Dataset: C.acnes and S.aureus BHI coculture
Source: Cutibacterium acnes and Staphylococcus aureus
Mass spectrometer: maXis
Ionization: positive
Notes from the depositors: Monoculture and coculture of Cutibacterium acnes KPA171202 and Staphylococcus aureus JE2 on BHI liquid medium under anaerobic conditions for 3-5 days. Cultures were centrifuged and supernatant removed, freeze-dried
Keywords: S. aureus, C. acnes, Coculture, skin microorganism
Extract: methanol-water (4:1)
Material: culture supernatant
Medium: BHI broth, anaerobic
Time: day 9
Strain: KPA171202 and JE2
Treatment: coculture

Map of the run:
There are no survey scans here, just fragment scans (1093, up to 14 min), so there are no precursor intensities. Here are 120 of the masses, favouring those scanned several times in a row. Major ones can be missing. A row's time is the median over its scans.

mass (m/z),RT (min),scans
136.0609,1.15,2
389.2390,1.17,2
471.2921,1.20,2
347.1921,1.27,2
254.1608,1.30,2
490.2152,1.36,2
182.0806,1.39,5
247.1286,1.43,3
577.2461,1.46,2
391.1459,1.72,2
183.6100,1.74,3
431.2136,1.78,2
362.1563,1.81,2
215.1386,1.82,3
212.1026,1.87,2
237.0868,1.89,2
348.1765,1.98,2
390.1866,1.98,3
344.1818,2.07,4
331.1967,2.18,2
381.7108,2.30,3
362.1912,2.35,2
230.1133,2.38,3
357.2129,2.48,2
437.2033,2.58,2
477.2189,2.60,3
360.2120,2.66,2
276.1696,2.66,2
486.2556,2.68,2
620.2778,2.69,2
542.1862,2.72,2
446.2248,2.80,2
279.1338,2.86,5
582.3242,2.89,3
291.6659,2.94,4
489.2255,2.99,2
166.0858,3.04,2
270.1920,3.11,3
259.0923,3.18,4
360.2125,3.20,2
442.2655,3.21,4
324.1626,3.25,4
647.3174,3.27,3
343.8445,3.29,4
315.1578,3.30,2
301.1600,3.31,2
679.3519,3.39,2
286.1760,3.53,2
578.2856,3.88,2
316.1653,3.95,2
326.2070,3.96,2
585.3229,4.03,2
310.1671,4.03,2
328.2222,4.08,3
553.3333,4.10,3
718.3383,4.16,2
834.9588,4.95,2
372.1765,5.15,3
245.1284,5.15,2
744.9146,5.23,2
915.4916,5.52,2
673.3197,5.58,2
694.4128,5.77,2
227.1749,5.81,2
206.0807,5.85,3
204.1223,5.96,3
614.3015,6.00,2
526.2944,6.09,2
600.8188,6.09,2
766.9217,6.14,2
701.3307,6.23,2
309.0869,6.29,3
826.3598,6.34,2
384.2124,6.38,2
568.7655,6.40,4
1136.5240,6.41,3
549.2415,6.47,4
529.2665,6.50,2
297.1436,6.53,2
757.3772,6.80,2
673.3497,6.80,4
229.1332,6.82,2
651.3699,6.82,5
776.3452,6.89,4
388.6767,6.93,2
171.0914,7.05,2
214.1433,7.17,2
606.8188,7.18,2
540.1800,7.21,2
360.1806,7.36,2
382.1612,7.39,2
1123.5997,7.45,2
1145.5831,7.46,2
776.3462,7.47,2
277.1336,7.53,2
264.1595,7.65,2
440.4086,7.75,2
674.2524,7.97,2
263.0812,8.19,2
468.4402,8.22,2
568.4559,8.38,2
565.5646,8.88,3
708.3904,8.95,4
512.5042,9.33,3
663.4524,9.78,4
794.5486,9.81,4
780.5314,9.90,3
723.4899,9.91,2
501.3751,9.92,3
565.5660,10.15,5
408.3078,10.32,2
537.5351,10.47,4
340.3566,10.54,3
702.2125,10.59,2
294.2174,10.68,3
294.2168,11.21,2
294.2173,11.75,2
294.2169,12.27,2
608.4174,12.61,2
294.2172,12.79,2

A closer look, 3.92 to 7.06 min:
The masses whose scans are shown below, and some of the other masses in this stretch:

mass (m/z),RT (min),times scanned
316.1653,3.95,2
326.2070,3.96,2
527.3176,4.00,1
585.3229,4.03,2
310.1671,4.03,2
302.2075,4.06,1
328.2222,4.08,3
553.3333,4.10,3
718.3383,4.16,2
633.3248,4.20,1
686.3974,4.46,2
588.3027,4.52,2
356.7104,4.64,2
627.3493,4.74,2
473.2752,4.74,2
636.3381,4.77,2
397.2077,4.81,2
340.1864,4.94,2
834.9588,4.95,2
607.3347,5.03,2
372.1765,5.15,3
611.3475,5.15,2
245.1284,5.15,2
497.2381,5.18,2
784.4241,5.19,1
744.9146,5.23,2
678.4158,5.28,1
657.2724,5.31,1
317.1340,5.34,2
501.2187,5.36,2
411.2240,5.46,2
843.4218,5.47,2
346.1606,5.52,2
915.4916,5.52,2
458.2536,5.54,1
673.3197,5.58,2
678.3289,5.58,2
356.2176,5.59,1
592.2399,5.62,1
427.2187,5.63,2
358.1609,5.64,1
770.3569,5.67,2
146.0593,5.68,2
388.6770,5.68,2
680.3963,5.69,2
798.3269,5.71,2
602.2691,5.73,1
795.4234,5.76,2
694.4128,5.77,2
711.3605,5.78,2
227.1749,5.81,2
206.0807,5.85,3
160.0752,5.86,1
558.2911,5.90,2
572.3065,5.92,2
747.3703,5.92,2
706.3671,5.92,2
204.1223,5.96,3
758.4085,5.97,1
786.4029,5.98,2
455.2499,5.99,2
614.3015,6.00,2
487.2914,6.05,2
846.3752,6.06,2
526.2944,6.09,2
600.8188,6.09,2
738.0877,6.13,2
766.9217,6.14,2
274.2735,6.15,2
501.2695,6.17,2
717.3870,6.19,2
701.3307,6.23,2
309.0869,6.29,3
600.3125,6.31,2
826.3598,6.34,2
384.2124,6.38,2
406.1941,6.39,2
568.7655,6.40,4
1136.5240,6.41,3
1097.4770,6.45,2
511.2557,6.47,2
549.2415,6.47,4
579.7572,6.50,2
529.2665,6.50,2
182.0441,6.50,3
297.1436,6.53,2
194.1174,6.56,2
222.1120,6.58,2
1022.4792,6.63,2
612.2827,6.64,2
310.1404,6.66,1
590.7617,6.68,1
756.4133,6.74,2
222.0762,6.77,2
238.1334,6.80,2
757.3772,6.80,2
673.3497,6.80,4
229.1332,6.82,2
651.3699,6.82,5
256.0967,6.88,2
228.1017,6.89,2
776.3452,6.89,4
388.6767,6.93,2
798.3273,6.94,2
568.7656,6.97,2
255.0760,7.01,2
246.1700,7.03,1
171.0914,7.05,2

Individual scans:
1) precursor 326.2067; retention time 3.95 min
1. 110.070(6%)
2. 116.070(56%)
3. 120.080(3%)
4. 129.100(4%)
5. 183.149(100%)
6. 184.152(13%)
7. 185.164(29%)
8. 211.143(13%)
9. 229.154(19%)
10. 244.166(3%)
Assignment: C16H28N3O4+; most likely C16H27N3O4 as [M+H]+. No structure assigned. Confidence 0.97.
Fragment ions: 116.070 C5H10NO2+; 183.149 C10H19N2O+ (C6H9NO3 lost); 185.164 C10H21N2O+ (C6H7NO3 lost); 211.143 C11H19N2O2+ (C5H9NO2 lost); 229.154 C11H21N2O3+ (C5H7NO lost)
Candidates for C16H27N3O4 [M+H]+, with the chance of each: Pro-Ile-Pro, CCC(C)C(NC(=O)C1CCCN1)C(=O)N1CCCC1C(=O)O (0.22); Pro-Leu-Pro, CC(C)CC(NC(=O)C1CCCN1)C(=O)N1CCCC1C(=O)O (0.11); Ile-Pro-Pro, CCC(C)C(N)C(=O)N1CCCC1C(=O)N1CCCC1C(=O)O (0.07); none of these (0.60)

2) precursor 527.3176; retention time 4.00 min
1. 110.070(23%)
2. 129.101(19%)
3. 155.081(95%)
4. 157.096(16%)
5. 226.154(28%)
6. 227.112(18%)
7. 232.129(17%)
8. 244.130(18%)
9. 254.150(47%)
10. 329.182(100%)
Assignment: C24H43N6O7+; most likely C24H42N6O7 as [M+H]+. No structure assigned. Confidence 0.95. Class: Polypeptides.
Fragment ions: 110.070 C5H8N3+; 129.101 C6H13N2O+; 155.081 C7H11N2O2+; 157.096 C7H13N2O2+; 226.154 C11H20N3O2+; 232.129 C9H18N3O4+; 254.150 C14H22O4+•; 329.182 C16H27NO6+•
Candidates for C24H42N6O7 [M+H]+, with the chance of each: CC(C)C(N)C(=O)NC(C(=O)N1CCCC1C(=O)NCC(=O)NC(C(=O)NCC(=O)O)C(C)C)C(C)C (in silico) (0.22); none of these (0.78)

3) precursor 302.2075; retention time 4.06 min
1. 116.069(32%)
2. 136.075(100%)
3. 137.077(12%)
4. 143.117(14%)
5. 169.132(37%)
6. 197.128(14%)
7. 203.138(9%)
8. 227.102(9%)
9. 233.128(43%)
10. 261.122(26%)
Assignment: C14H28N3O4+; most likely C14H27N3O4 as [M+H]+. No structure assigned. Confidence 0.93.
Fragment ions: 136.075 C8H10NO+; 143.117 C7H15N2O+ (C7H13NO3 lost); 169.132 C9H17N2O+ (C5H11NO3 lost); 197.128 C10H17N2O2+ (C4H11NO2 lost); 203.138 C9H19N2O3+ (C5H9NO lost)

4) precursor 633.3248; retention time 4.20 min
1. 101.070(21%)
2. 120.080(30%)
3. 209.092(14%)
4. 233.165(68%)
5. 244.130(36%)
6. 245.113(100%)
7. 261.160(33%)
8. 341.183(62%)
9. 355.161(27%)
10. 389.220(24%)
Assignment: C30H45N6O9+; most likely C30H44N6O9 as [M+H]+. No structure assigned. Confidence 0.96.
Fragment ions: 101.070 C4H9N2O+; 120.080 C8H10N+; 209.092 C10H13N2O3+; 233.165 C14H21N2O+; 245.113 C11H13N6O+; 389.220 C25H29N2O2+
Candidates for C30H44N6O9 [M+H]+, with the chance of each: CC(C)CC(NC(=O)C(N)Cc1ccccc1)C(=O)NC(CCC(N)=O)C(=O)N1CCCC1C(=O)NC(CCC(=O)O)C(=O)O (in silico) (0.10); CCC(C)C(NC(=O)C(N)Cc1ccccc1)C(=O)NC(CCC(N)=O)C(=O)N1CCCC1C(=O)NC(CCC(=O)O)C(=O)O (in silico) (0.03); none of these (0.87)

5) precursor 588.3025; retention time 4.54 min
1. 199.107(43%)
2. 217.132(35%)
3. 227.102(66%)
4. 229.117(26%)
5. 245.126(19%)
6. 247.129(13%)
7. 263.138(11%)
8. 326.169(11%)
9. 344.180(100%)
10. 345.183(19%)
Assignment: C29H42N5O8+; most likely C29H41N5O8 as [M+H]+. No structure assigned. Confidence 0.99.
Fragment ions: 199.107 C9H15N2O3+; 217.132 C13H17N2O+; 227.102 C10H15N2O4+; 229.117 C10H17N2O4+; 245.126 C14H17N2O2+; 247.129 C10H19N2O5+; 263.138 C14H19N2O3+; 326.169 C15H24N3O5+; 344.180 C15H26N3O6+
Candidates for C29H41N5O8 [M+H]+, with the chance of each: CC(C)C(NC(=O)C(CCC(=O)O)NC(=O)C1CCCN1C(=O)C(Cc1ccccc1)NC(=O)C1CCCN1)C(=O)O (in silico) (0.18); CC(C)C(NC(=O)C(CCC(=O)O)NC(=O)C1CCCN1C(=O)C1CCCN1C(=O)C(N)Cc1ccccc1)C(=O)O (in silico) (0.03); none of these (0.79)

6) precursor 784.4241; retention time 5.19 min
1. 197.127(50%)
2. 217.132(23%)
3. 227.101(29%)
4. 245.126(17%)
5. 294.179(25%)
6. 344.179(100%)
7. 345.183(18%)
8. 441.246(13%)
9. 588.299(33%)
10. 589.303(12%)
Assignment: C39H58N7O10+; most likely C39H57N7O10 as [M+H]+. No structure assigned. Confidence 0.98.
Fragment ions: 197.127 C10H17N2O2+; 217.132 C13H17N2O+; 227.101 C10H15N2O4+; 294.179 C15H24N3O3+; 344.179 C15H26N3O6+; 588.299 C29H42N5O8+ (C10H16N2O2 lost)
Candidates for C39H57N7O10 [M+H]+, with the chance of each: CC(C)C(NC(=O)C(CCC(=O)O)NC(=O)C1CCCN1C(=O)C(Cc1ccccc1)NC(=O)C1CCCN1C(=O)C(NC(=O)C1CCCN1)C(C)C)C(=O)O (in silico) (0.07); CC(C)C(N)C(=O)N1CCCC1C(=O)N1CCCC1C(=O)NC(Cc1ccccc1)C(=O)N1CCCC1C(=O)NC(CCC(=O)O)C(=O)NC(C(=O)O)C(C)C (in silico) (0.04); none of these (0.89)

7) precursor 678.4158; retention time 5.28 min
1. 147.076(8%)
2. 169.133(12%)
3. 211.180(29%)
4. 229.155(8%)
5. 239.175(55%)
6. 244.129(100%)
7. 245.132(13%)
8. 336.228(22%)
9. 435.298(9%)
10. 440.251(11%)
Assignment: Best ion formula, uncertain: C33H56N7O8+. Confidence 0.56.
Fragment ions: 147.076 C5H11N2O3+; 169.133 C9H17N2O+; 211.180 C12H23N2O+; 239.175 C13H23N2O2+; 435.298 C28H39N2O2+

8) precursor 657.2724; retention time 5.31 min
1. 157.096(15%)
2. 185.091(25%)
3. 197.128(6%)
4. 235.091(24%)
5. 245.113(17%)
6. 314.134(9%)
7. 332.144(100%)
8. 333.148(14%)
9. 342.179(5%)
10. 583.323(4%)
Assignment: C27H41N6O13+; most likely C27H40N6O13 as [M+H]+. No structure assigned. Confidence 0.77.
Fragment ions: 157.096 C7H13N2O2+; 185.091 C8H13N2O3+; 197.128 C10H17N2O2+; 235.091 C8H15N2O6+; 245.113 C11H13N6O+; 314.134 C13H20N3O6+; 332.144 C13H22N3O7+; 342.179 C19H24N3O3+

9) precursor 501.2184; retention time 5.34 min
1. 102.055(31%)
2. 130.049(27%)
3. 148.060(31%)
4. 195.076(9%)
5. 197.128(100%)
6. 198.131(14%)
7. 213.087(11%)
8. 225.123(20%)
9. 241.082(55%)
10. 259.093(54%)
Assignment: C21H33N4O10+; most likely C21H32N4O10 as [M+H]+. No structure assigned. Confidence 0.89.
Fragment ions: 102.055 C4H8NO2+; 130.049 C5H8NO3+; 148.060 C5H10NO4+; 195.076 C9H11N2O3+; 197.128 C10H17N2O2+; 213.087 C9H13N2O4+; 225.123 C11H17N2O3+; 259.093 C13H13N3O3+•
Candidates for C21H32N4O10 [M+H]+, with the chance of each: CC(C)CC(NC(=O)C1CCC(=O)N1)C(=O)NC(CCC(=O)O)C(=O)NC(CCC(=O)O)C(=O)O (in silico) (0.08); CCC(C)C(NC(=O)C1CCC(=O)N1)C(=O)NC(CCC(=O)O)C(=O)NC(CCC(=O)O)C(=O)O (in silico) (0.07); none of these (0.85)

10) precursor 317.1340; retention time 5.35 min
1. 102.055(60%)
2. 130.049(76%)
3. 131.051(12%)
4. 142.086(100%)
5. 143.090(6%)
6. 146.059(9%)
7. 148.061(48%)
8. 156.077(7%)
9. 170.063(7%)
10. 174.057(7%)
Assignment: C13H21N2O7+; most likely C13H20N2O7 as [M+H]+. No structure assigned. Confidence 0.95.
Fragment ions: 102.055 C4H8NO2+; 130.049 C5H8NO3+ (C8H13NO4 lost); 142.086 C7H12NO2+ (C6H9NO5 lost); 146.059 C9H8NO+

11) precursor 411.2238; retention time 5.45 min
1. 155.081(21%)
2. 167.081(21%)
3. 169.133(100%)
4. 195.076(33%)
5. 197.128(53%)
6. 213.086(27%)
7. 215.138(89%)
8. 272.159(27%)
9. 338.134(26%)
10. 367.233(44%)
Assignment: Losses from the precursor: CO2 to 367.233. By mass alone: 169.133 C9H17N2O+, 167.081 C8H11N2O2+, 155.081 C7H11N2O2+. Formula candidates: C19H31N4O6+ 0.13. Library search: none.

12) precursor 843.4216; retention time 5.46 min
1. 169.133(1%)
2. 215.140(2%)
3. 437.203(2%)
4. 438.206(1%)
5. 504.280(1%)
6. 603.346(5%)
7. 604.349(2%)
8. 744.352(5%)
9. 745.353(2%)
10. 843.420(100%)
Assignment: C38H60N8NaO12+; most likely C38H60N8O12 as [M+Na]+. No structure assigned. This ion alone may not settle the call. Confidence 0.86.
Fragment ions: 169.133 C9H17N2O+; 215.140 C13H20NaO+; 843.420 C38H60N8NaO12+ (precursor)

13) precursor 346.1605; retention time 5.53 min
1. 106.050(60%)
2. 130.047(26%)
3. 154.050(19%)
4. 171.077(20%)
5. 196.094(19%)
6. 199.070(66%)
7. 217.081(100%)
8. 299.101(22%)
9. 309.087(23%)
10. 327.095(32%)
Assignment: Best ion formula, uncertain: C14H24N3O7+. Confidence 0.82.
Fragment ions: 106.050 C3H8NO3+; 154.050 C7H8NO3+ (C7H16N2O4 lost); 199.070 C8H11N2O4+ (C6H13NO3 lost); 217.081 C8H13N2O5+ (C6H11NO2 lost)

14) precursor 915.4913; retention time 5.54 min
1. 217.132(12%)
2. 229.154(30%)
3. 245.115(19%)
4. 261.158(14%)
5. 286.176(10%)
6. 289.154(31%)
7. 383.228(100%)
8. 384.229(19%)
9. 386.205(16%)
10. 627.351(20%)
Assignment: Best ion formula, uncertain: C48H67N8O10+. This scan alone may not settle the call. Confidence 0.62.
Fragment ions: 217.132 C11H15N5+•; 229.154 C11H21N2O3+; 245.115 C13H15N3O2+•; 261.158 C15H21N2O2+; 289.154 C16H21N2O3+

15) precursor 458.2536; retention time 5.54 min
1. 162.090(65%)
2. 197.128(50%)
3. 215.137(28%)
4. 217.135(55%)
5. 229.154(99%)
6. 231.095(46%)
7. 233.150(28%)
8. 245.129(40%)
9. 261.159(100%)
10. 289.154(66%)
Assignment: No confident formula. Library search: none.

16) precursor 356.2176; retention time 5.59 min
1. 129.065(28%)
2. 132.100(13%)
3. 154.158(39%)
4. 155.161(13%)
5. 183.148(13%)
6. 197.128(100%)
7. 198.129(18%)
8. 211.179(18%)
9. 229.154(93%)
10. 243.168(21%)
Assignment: C17H30N3O5+; most likely C17H29N3O5 as [M+H]+. No structure assigned. Confidence 0.82.
Fragment ions: 129.065 C5H9N2O2+; 154.158 C10H20N+; 183.148 C10H19N2O+ (C7H11NO4 lost); 197.128 C10H17N2O2+ (C7H13NO3 lost); 211.179 C12H23N2O+ (C5H7NO4 lost); 229.154 C11H21N2O3+ (C6H9NO2 lost)

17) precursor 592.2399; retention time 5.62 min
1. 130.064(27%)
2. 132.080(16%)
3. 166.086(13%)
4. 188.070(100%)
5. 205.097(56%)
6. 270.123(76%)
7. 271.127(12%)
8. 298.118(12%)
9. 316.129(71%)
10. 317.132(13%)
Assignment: Best ion formula, uncertain: C30H34N5O8+. Confidence 0.57.
Fragment ions: 130.064 C9H8N+; 132.080 C9H10N+; 166.086 C9H12NO2+; 188.070 C11H10NO2+; 205.097 C11H13N2O2+; 270.123 C15H16N3O2+
Candidates, with the chance of each: O=C(O)CCC(NC(=O)C(Cc1c[nH]c2ccccc12)NC(=O)C1CCC(=O)N1)C(=O)NC(Cc1ccccc1)C(=O)O as [M+H]+ (in silico) (0.06); NC(CCC(=O)O)C(=O)NC(Cc1c[nH]c2ccccc12)C(=O)NC(CCC(=O)O)C(=O)NC(Cc1ccccc1)C(=O)O as [M+H-H2O]+ (in silico) (0.04); none of these (0.90)

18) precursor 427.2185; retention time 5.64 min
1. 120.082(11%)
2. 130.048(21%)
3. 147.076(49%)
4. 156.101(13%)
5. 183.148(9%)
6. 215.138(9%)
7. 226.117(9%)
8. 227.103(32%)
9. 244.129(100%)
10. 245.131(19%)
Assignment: By mass alone: 156.101 C8H14NO2+, 147.076 C5H11N2O3+. No confident formula. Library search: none.

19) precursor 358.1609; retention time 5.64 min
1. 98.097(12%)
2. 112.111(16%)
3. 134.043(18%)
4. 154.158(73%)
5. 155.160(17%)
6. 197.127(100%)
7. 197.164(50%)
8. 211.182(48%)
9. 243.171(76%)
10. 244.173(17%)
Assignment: C15H24N3O7+; most likely C15H23N3O7 as [M+H]+. No structure assigned. This scan alone may not settle the call. Confidence 0.71.
Fragment ions: 98.097 C6H12N+; 112.111 C7H14N+; 154.158 C10H20N+; 197.127 C10H17N2O2+ (C5H7NO5 lost); 197.164 C11H21N2O+ (C4H3NO6 lost)

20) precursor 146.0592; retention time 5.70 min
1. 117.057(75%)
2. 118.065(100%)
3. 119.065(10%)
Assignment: Composition C9H8NO+; not identified further. Confidence 1.00.
Fragment ions: 117.057 C8H7N+•; 118.065 C8H8N+ (CO lost)

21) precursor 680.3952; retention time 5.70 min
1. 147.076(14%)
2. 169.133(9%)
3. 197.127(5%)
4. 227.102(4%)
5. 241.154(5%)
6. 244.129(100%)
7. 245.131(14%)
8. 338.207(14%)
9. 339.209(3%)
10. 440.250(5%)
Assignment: C32H54N7O9+; most likely C32H53N7O9 as [M+H]+. No structure assigned. Confidence 0.83.
Fragment ions: 147.076 C5H11N2O3+; 169.133 C9H17N2O+; 197.127 C10H17N2O2+; 227.102 C10H15N2O4+; 241.154 C12H21N2O3+

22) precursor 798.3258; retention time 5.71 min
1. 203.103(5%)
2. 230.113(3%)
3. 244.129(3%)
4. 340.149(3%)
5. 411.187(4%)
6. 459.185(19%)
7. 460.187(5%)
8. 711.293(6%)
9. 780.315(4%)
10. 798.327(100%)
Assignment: Best ion formula, uncertain: C35H49N7NaO13+. Confidence 0.51.
Fragment ions: 780.315 C35H47N7NaO12+ (H2O lost); 798.327 C35H49N7NaO13+ (precursor)

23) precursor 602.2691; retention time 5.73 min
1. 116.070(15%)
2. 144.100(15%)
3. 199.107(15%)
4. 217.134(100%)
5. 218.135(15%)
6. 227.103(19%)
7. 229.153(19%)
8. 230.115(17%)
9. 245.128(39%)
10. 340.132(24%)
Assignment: By mass alone: 116.070 C5H10NO2+. No confident formula. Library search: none.

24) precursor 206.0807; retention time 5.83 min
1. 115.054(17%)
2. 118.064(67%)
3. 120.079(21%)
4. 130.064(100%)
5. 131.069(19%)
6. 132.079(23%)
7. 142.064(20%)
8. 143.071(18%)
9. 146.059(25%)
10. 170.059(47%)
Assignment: Neutral formula C11H11NO3 ([M+H]+); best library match Indolelactic acid, SMILES O=C(O)C(O)Cc1c[nH]c2ccccc12. Regioisomers cannot be ruled out by MS2.
Fragment ions: 115.054 C9H7+ (C2H5NO3 lost); 118.064 C8H8N+ (piece *c1c[nH]c2ccccc12); 130.064 C9H8N+ indolylmethyl (quinolinium); 142.064 C10H8N+ (CH2O2 + H2O lost); 146.059 C9H8NO+ (C2H4O2 lost); 170.059 C11H8NO+ (2 H2O lost)

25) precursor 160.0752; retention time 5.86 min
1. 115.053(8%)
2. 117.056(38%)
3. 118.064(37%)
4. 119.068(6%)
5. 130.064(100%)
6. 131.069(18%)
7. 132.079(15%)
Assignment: Likely Indole-3-acetaldehyde, O=CCc1c[nH]c2ccccc12 or a close isomer (C10H9NO, [M+H]+). Confidence 0.71. Class: Indoles and derivatives.
Fragment ions: 115.053 C9H7+ (CH3NO lost); 117.056 C8H7N+•; 118.064 C8H8N+ (C2H2O lost); 130.064 C9H8N+ (CH2O lost)
Candidates for C10H9NO [M+H]+, with the chance of each: Indole-3-acetaldehyde, O=CCc1c[nH]c2ccccc12 (0.37); none of these (0.63)

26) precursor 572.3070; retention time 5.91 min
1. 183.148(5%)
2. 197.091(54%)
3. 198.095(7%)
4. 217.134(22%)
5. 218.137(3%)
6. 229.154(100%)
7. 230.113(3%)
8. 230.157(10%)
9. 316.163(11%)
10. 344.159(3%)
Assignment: C29H42N5O7+; most likely C29H41N5O7 as [M+H]+. No structure assigned. Confidence 0.98.
Fragment ions: 183.148 C10H19N2O+; 197.091 C9H13N2O3+; 229.154 C11H21N2O3+; 316.163 C17H22N3O3+

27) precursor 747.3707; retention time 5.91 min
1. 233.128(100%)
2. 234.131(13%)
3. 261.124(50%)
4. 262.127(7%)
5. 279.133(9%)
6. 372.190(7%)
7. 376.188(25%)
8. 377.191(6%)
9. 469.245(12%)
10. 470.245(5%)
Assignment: C39H51N6O9+; most likely C39H50N6O9 as [M+H]+. No structure assigned. Confidence 0.96. Class: Polypeptides.
Fragment ions: 233.128 C13H17N2O2+; 261.124 C17H15N3+•; 279.133 C14H19N2O4+; 372.190 C20H26N3O4+; 376.188 C24H26NO3+

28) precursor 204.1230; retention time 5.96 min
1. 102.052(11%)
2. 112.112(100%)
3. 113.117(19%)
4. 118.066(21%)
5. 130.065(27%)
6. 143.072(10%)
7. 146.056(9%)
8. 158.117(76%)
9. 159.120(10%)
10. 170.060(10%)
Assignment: Composition C9H18NO4+; not identified further. Confidence 1.00.
Fragment ions: 112.112 C7H14N+ (C2H4O4 lost); 158.117 C8H16NO2+ (CH2O2 lost)

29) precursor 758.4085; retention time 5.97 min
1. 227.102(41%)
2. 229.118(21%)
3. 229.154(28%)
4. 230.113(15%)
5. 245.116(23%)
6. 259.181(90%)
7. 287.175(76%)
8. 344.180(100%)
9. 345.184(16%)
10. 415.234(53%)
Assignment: No confident formula. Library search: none.

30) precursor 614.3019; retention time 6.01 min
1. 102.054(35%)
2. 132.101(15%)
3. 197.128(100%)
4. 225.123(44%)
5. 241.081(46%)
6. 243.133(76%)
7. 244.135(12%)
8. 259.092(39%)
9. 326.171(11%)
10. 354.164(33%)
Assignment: Composition C27H44N5O11+; not identified further. Confidence 0.91.
Fragment ions: 102.054 C4H8NO2+; 132.101 C6H14NO2+; 197.128 C10H17N2O2+; 225.123 C11H17N2O3+; 241.081 C10H13N2O5+; 243.133 C11H19N2O4+; 259.092 C10H15N2O6+; 354.164 C16H24N3O6+

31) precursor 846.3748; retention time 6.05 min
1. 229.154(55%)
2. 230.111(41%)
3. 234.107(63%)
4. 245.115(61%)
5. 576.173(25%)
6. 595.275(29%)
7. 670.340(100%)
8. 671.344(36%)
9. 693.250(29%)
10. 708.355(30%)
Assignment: Losses from the precursor: C6H8O6 to 670.340. No confident formula. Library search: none.

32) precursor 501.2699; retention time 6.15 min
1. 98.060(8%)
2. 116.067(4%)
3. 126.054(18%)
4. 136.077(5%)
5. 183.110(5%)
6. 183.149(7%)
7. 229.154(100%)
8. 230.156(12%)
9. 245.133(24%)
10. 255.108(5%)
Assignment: C26H37N4O6+; most likely C26H36N4O6 as [M+H]+. No structure assigned. Confidence 0.93.
Fragment ions: 98.060 C5H8NO+; 126.054 C6H8NO2+; 183.149 C10H19N2O+; 229.154 C11H21N2O3+; 255.108 C10H15N4O4+
Candidates for C26H36N4O6 [M+H]+, with the chance of each: CCC(C)C(NC(=O)C1CCCN1C(=O)C(Cc1ccccc1)NC(=O)C1CCCN1C=O)C(=O)O (in silico) (0.14); CC(C)CC(NC(=O)C1CCCN1C(=O)C(Cc1ccccc1)NC(=O)C1CCCN1C=O)C(=O)O (in silico) (0.07); none of these (0.79)

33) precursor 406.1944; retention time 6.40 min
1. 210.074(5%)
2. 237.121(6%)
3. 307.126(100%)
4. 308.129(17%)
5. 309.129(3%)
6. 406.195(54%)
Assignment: C18H29N3NaO6+; most likely C18H29N3O6 as [M+Na]+. No structure assigned. Confidence 0.99.
Fragment ions: 210.074 C8H13NNaO4+ (C10H16N2O2 lost); 307.126 C13H20N2NaO5+ (C5H9NO lost); 406.195 C18H29N3NaO6+ (precursor)

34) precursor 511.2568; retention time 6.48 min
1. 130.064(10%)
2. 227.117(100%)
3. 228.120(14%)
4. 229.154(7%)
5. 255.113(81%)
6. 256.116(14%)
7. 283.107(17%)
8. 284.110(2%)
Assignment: C27H35N4O6+; most likely C27H34N4O6 as [M+H]+. No structure assigned. Confidence 0.95.
Fragment ions: 130.064 C9H8N+; 227.117 C14H15N2O+; 229.154 C11H21N2O3+; 255.113 C15H15N2O2+; 283.107 C16H15N2O3+

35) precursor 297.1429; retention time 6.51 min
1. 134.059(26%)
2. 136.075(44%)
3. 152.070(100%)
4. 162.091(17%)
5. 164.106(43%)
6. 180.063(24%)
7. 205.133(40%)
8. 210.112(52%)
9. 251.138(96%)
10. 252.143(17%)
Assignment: C14H21N2O5+; most likely C14H20N2O5 as [M+H]+. No structure assigned. Confidence 0.94.
Fragment ions: 134.059 C8H8NO+ (C6H13NO4 lost); 136.075 C8H10NO+ (C6H11NO4 lost); 152.070 C8H10NO2+ (C6H11NO3 lost); 162.091 C10H12NO+ (C4H9NO4 lost); 164.106 C10H14NO+ (C4H7NO4 lost); 205.133 C12H17N2O+ (C2H4O4 lost); 210.112 C11H16NO3+ (C3H5NO2 lost); 251.138 C13H19N2O3+ (CH2O2 lost)

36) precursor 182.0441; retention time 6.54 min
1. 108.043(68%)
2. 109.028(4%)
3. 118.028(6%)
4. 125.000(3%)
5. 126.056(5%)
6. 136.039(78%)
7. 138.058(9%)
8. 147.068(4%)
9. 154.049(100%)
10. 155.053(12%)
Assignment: C8H8NO4+; most likely C8H7NO4 as [M+H]+. No structure assigned. Confidence 0.94.
Fragment ions: 108.043 C6H6NO+ (C2H2O3 lost); 118.028 C7H4NO+ (CH2O2 + H2O lost); 136.039 C7H6NO2+ (CH2O2 lost); 154.049 C7H8NO3+ (CO lost)

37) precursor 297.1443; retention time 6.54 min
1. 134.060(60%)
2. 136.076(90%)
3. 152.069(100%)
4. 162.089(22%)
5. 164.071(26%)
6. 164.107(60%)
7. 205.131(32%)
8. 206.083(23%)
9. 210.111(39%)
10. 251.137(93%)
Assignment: C14H21N2O5+; most likely C14H20N2O5 as [M+H]+. No structure assigned. Confidence 0.95. Class: Carboxylic acids and derivatives.
Fragment ions: 134.060 C8H8NO+ (C6H13NO4 lost); 136.076 C8H10NO+ (C6H11NO4 lost); 152.069 C8H10NO2+ (C6H11NO3 lost); 164.107 C10H14NO+ (C4H7NO4 lost); 206.083 C14H10N2+•; 210.111 C11H16NO3+ (C3H5NO2 lost); 251.137 C13H19N2O3+ (CH2O2 lost)

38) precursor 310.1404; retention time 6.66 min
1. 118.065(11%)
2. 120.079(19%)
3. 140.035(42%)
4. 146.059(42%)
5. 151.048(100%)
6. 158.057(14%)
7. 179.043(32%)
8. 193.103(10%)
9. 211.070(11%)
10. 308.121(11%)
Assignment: By mass alone: 118.065 C8H8N+. No confident formula. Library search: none.

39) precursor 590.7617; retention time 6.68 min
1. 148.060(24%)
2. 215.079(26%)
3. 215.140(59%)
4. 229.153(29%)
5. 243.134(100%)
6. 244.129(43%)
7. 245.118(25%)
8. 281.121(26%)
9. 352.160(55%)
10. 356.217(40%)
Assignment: No confident formula. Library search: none.

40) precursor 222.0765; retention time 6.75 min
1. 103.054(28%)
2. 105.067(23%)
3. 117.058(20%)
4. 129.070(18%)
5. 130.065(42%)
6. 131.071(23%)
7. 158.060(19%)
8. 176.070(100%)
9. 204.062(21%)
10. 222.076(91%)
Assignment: C11H12NO4+; most likely C11H11NO4 as [M+H]+. No structure assigned. This scan alone may not settle the call. Confidence 0.74.
Fragment ions: 103.054 C8H7+ (C3H5NO4 lost); 117.058 C8H7N+•; 129.070 C10H9+ (CH3NO4 lost); 130.065 C9H8N+ (C2H4O4 lost); 158.060 C10H8NO+ (CH2O2 + H2O lost); 176.070 C10H10NO2+ (CH2O2 lost); 222.076 C11H12NO4+ (precursor)

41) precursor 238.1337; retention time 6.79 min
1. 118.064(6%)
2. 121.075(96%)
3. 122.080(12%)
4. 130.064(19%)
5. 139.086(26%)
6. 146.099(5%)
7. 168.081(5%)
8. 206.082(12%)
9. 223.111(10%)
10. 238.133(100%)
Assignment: C15H16N3+; most likely C15H15N3 as [M+H]+. No structure assigned. Confidence 0.94. Class: Indoles and derivatives.
Fragment ions: 118.064 C8H8N+ (C7H8N2 lost); 121.075 C7H9N2+ (C8H7N lost); 130.064 C9H8N+ (C6H8N2 lost); 168.081 C12H10N+ (C3H6N2 lost); 206.082 C14H10N2+•; 238.133 C15H16N3+ (precursor)
Candidates for C15H15N3 [M+H]+, with the chance of each: Cc1cnc(C)c(Cc2c[nH]c3ccccc23)n1 (in silico) (0.06); Cc1cnc(Cc2c[nH]c3ccccc23)c(C)n1 (in silico) (0.06); none of these (0.88)

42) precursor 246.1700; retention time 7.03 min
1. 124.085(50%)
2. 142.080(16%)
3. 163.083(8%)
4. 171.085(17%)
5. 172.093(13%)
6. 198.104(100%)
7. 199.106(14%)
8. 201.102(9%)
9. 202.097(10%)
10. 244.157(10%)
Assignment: No confident formula. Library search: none.

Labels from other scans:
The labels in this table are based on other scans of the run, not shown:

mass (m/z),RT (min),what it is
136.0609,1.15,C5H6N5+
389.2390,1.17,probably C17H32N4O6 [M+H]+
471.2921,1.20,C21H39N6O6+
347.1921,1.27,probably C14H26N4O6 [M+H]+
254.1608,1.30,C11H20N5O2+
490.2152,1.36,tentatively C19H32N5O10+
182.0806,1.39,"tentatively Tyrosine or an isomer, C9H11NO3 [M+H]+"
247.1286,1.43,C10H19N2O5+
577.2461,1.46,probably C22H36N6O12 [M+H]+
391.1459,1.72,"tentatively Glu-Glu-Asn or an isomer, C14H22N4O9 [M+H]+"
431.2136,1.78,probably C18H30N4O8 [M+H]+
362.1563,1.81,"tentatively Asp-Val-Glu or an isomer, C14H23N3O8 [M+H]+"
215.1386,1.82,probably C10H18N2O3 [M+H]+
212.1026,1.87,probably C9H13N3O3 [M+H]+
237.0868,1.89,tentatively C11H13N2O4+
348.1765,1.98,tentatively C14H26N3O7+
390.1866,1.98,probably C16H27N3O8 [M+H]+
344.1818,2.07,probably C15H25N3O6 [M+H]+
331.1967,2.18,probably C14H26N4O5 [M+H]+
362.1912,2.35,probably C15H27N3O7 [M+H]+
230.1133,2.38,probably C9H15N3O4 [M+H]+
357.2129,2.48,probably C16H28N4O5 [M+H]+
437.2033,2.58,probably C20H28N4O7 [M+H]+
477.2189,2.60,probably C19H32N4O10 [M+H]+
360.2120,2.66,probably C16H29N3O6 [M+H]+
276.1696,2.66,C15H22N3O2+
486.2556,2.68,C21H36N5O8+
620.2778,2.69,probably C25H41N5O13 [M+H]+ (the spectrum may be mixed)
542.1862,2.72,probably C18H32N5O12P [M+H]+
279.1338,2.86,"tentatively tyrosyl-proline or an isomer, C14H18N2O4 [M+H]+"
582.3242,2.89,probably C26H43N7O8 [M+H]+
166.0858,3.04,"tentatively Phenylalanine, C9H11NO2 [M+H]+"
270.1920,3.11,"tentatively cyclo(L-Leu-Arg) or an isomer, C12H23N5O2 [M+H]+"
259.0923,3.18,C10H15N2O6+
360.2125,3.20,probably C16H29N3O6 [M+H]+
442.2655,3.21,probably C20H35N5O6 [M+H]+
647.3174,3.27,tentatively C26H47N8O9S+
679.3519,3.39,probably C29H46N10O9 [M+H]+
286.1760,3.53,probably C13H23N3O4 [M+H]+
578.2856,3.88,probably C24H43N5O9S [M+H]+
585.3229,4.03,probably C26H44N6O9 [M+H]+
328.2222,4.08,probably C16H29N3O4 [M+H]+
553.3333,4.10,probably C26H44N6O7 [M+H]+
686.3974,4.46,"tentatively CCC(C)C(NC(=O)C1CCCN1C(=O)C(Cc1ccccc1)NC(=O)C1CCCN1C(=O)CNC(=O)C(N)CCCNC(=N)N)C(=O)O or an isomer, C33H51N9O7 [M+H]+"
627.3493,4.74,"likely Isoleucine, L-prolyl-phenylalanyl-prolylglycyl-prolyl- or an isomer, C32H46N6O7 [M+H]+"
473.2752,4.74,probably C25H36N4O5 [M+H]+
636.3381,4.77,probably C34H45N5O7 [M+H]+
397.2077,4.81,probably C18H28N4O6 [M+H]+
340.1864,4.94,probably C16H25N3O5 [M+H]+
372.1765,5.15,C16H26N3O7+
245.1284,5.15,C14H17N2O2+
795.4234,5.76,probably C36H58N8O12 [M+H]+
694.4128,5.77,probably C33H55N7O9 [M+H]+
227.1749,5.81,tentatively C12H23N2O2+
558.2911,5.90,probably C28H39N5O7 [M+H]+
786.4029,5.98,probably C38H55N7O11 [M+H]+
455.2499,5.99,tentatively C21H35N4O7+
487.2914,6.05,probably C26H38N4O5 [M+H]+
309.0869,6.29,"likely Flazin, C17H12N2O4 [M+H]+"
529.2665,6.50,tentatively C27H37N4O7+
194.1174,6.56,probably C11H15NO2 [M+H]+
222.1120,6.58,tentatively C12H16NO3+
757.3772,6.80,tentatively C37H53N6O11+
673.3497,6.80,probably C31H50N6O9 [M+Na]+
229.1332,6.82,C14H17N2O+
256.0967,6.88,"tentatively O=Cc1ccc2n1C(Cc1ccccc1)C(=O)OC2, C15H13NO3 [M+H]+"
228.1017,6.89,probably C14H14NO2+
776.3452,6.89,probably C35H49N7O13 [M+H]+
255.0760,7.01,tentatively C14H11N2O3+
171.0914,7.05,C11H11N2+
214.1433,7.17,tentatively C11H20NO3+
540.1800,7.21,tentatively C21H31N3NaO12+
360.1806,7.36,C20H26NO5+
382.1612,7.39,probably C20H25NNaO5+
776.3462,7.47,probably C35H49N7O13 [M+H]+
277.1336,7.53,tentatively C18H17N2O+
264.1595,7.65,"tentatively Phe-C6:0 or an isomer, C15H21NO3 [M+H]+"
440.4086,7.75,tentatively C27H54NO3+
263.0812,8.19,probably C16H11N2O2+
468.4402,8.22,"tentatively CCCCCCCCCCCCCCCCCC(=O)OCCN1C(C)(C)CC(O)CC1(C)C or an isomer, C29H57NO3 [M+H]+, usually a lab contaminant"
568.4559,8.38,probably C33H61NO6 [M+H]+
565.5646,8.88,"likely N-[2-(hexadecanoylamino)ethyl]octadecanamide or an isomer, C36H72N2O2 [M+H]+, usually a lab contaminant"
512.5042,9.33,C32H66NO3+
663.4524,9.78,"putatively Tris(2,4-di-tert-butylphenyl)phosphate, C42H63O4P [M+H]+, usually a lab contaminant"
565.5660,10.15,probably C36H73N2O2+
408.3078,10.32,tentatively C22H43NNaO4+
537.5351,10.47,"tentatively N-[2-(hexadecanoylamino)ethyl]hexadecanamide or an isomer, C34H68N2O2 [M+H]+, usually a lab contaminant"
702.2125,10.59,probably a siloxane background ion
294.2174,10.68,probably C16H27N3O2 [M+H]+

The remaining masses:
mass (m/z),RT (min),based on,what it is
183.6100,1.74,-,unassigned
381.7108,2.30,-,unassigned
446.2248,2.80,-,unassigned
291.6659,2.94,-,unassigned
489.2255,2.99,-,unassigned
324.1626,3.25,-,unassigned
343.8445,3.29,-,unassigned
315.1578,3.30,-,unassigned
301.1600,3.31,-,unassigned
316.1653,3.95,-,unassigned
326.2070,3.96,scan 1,probably C16H27N3O4 [M+H]+
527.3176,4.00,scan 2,probably C24H42N6O7 [M+H]+
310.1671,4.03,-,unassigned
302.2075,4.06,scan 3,probably C14H27N3O4 [M+H]+
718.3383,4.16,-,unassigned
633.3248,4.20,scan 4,probably C30H44N6O9 [M+H]+
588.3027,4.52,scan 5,probably C29H41N5O8 [M+H]+
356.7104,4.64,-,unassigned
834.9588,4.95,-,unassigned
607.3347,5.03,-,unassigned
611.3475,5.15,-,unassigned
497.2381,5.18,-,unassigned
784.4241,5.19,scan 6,probably C39H57N7O10 [M+H]+
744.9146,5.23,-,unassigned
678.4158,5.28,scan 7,tentatively C33H56N7O8+
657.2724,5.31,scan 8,probably C27H40N6O13 [M+H]+
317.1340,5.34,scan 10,probably C13H20N2O7 [M+H]+
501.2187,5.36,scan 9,probably C21H32N4O10 [M+H]+
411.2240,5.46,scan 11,unassigned
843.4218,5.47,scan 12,probably C38H60N8O12 [M+Na]+
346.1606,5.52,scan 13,tentatively C14H24N3O7+
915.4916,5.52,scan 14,tentatively C48H67N8O10+
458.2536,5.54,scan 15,unassigned
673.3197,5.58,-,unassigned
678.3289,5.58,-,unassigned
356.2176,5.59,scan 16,probably C17H29N3O5 [M+H]+
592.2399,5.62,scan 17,tentatively C30H34N5O8+
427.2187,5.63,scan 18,unassigned
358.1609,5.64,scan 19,probably C15H23N3O7 [M+H]+
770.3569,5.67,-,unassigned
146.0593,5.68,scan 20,C9H8NO+
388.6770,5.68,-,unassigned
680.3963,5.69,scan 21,probably C32H53N7O9 [M+H]+
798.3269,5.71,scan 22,tentatively C35H49N7NaO13+
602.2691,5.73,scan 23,unassigned
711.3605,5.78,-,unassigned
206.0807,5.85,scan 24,"putatively Indolelactic acid, C11H11NO3 [M+H]+"
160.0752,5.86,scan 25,"likely Indole-3-acetaldehyde or an isomer, C10H9NO [M+H]+"
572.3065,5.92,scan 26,probably C29H41N5O7 [M+H]+
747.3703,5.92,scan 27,probably C39H50N6O9 [M+H]+
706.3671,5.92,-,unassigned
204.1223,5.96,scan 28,C9H18NO4+
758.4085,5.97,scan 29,unassigned
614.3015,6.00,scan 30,C27H44N5O11+
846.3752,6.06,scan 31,unassigned
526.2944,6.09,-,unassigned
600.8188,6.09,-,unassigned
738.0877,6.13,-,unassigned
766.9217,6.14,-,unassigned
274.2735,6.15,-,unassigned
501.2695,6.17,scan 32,probably C26H36N4O6 [M+H]+
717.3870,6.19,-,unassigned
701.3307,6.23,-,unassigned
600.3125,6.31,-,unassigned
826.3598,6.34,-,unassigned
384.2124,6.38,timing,probably [M+H]+ of the molecule that gives 406.1941 (C18H29N3O6)
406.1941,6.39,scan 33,probably C18H29N3O6 [M+Na]+
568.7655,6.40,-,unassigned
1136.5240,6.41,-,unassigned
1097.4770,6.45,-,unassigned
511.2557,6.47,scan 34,probably C27H34N4O6 [M+H]+
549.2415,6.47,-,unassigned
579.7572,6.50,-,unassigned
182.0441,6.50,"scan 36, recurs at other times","probably C8H7NO4 [M+H]+ (perhaps background, or a peak's tail)"
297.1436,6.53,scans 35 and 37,probably C14H20N2O5 [M+H]+
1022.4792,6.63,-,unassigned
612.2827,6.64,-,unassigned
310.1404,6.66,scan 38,unassigned
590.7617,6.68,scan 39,unassigned
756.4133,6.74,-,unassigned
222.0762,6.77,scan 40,probably C11H11NO4 [M+H]+
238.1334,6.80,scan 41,probably C15H15N3 [M+H]+
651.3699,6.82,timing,probably [M+H]+ of the molecule that gives 673.3497 (C31H50N6O9)
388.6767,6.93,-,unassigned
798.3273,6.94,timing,probably [M+Na]+ of the molecule that gives 776.3452 (C35H49N7O13)
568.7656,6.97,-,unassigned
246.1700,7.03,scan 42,unassigned
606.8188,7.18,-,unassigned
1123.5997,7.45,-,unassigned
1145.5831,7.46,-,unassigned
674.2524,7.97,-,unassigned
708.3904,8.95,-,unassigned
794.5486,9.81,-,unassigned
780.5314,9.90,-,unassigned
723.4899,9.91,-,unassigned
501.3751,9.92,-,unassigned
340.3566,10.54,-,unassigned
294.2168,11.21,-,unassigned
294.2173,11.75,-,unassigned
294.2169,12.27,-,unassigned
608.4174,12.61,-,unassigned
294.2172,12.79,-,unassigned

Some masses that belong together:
- At 6.39 min, 2 masses probably come from one molecule, C18H29N3O6: 406.1941 [M+Na]+ and 384.2124 [M+H]+.
- At 6.80 min, 2 masses probably come from one molecule, C31H50N6O9: 673.3497 [M+Na]+ and 651.3699 [M+H]+.
- At 6.89 min, 2 masses probably come from one molecule, C35H49N7O13: 776.3452 [M+H]+ and 798.3273 [M+Na]+.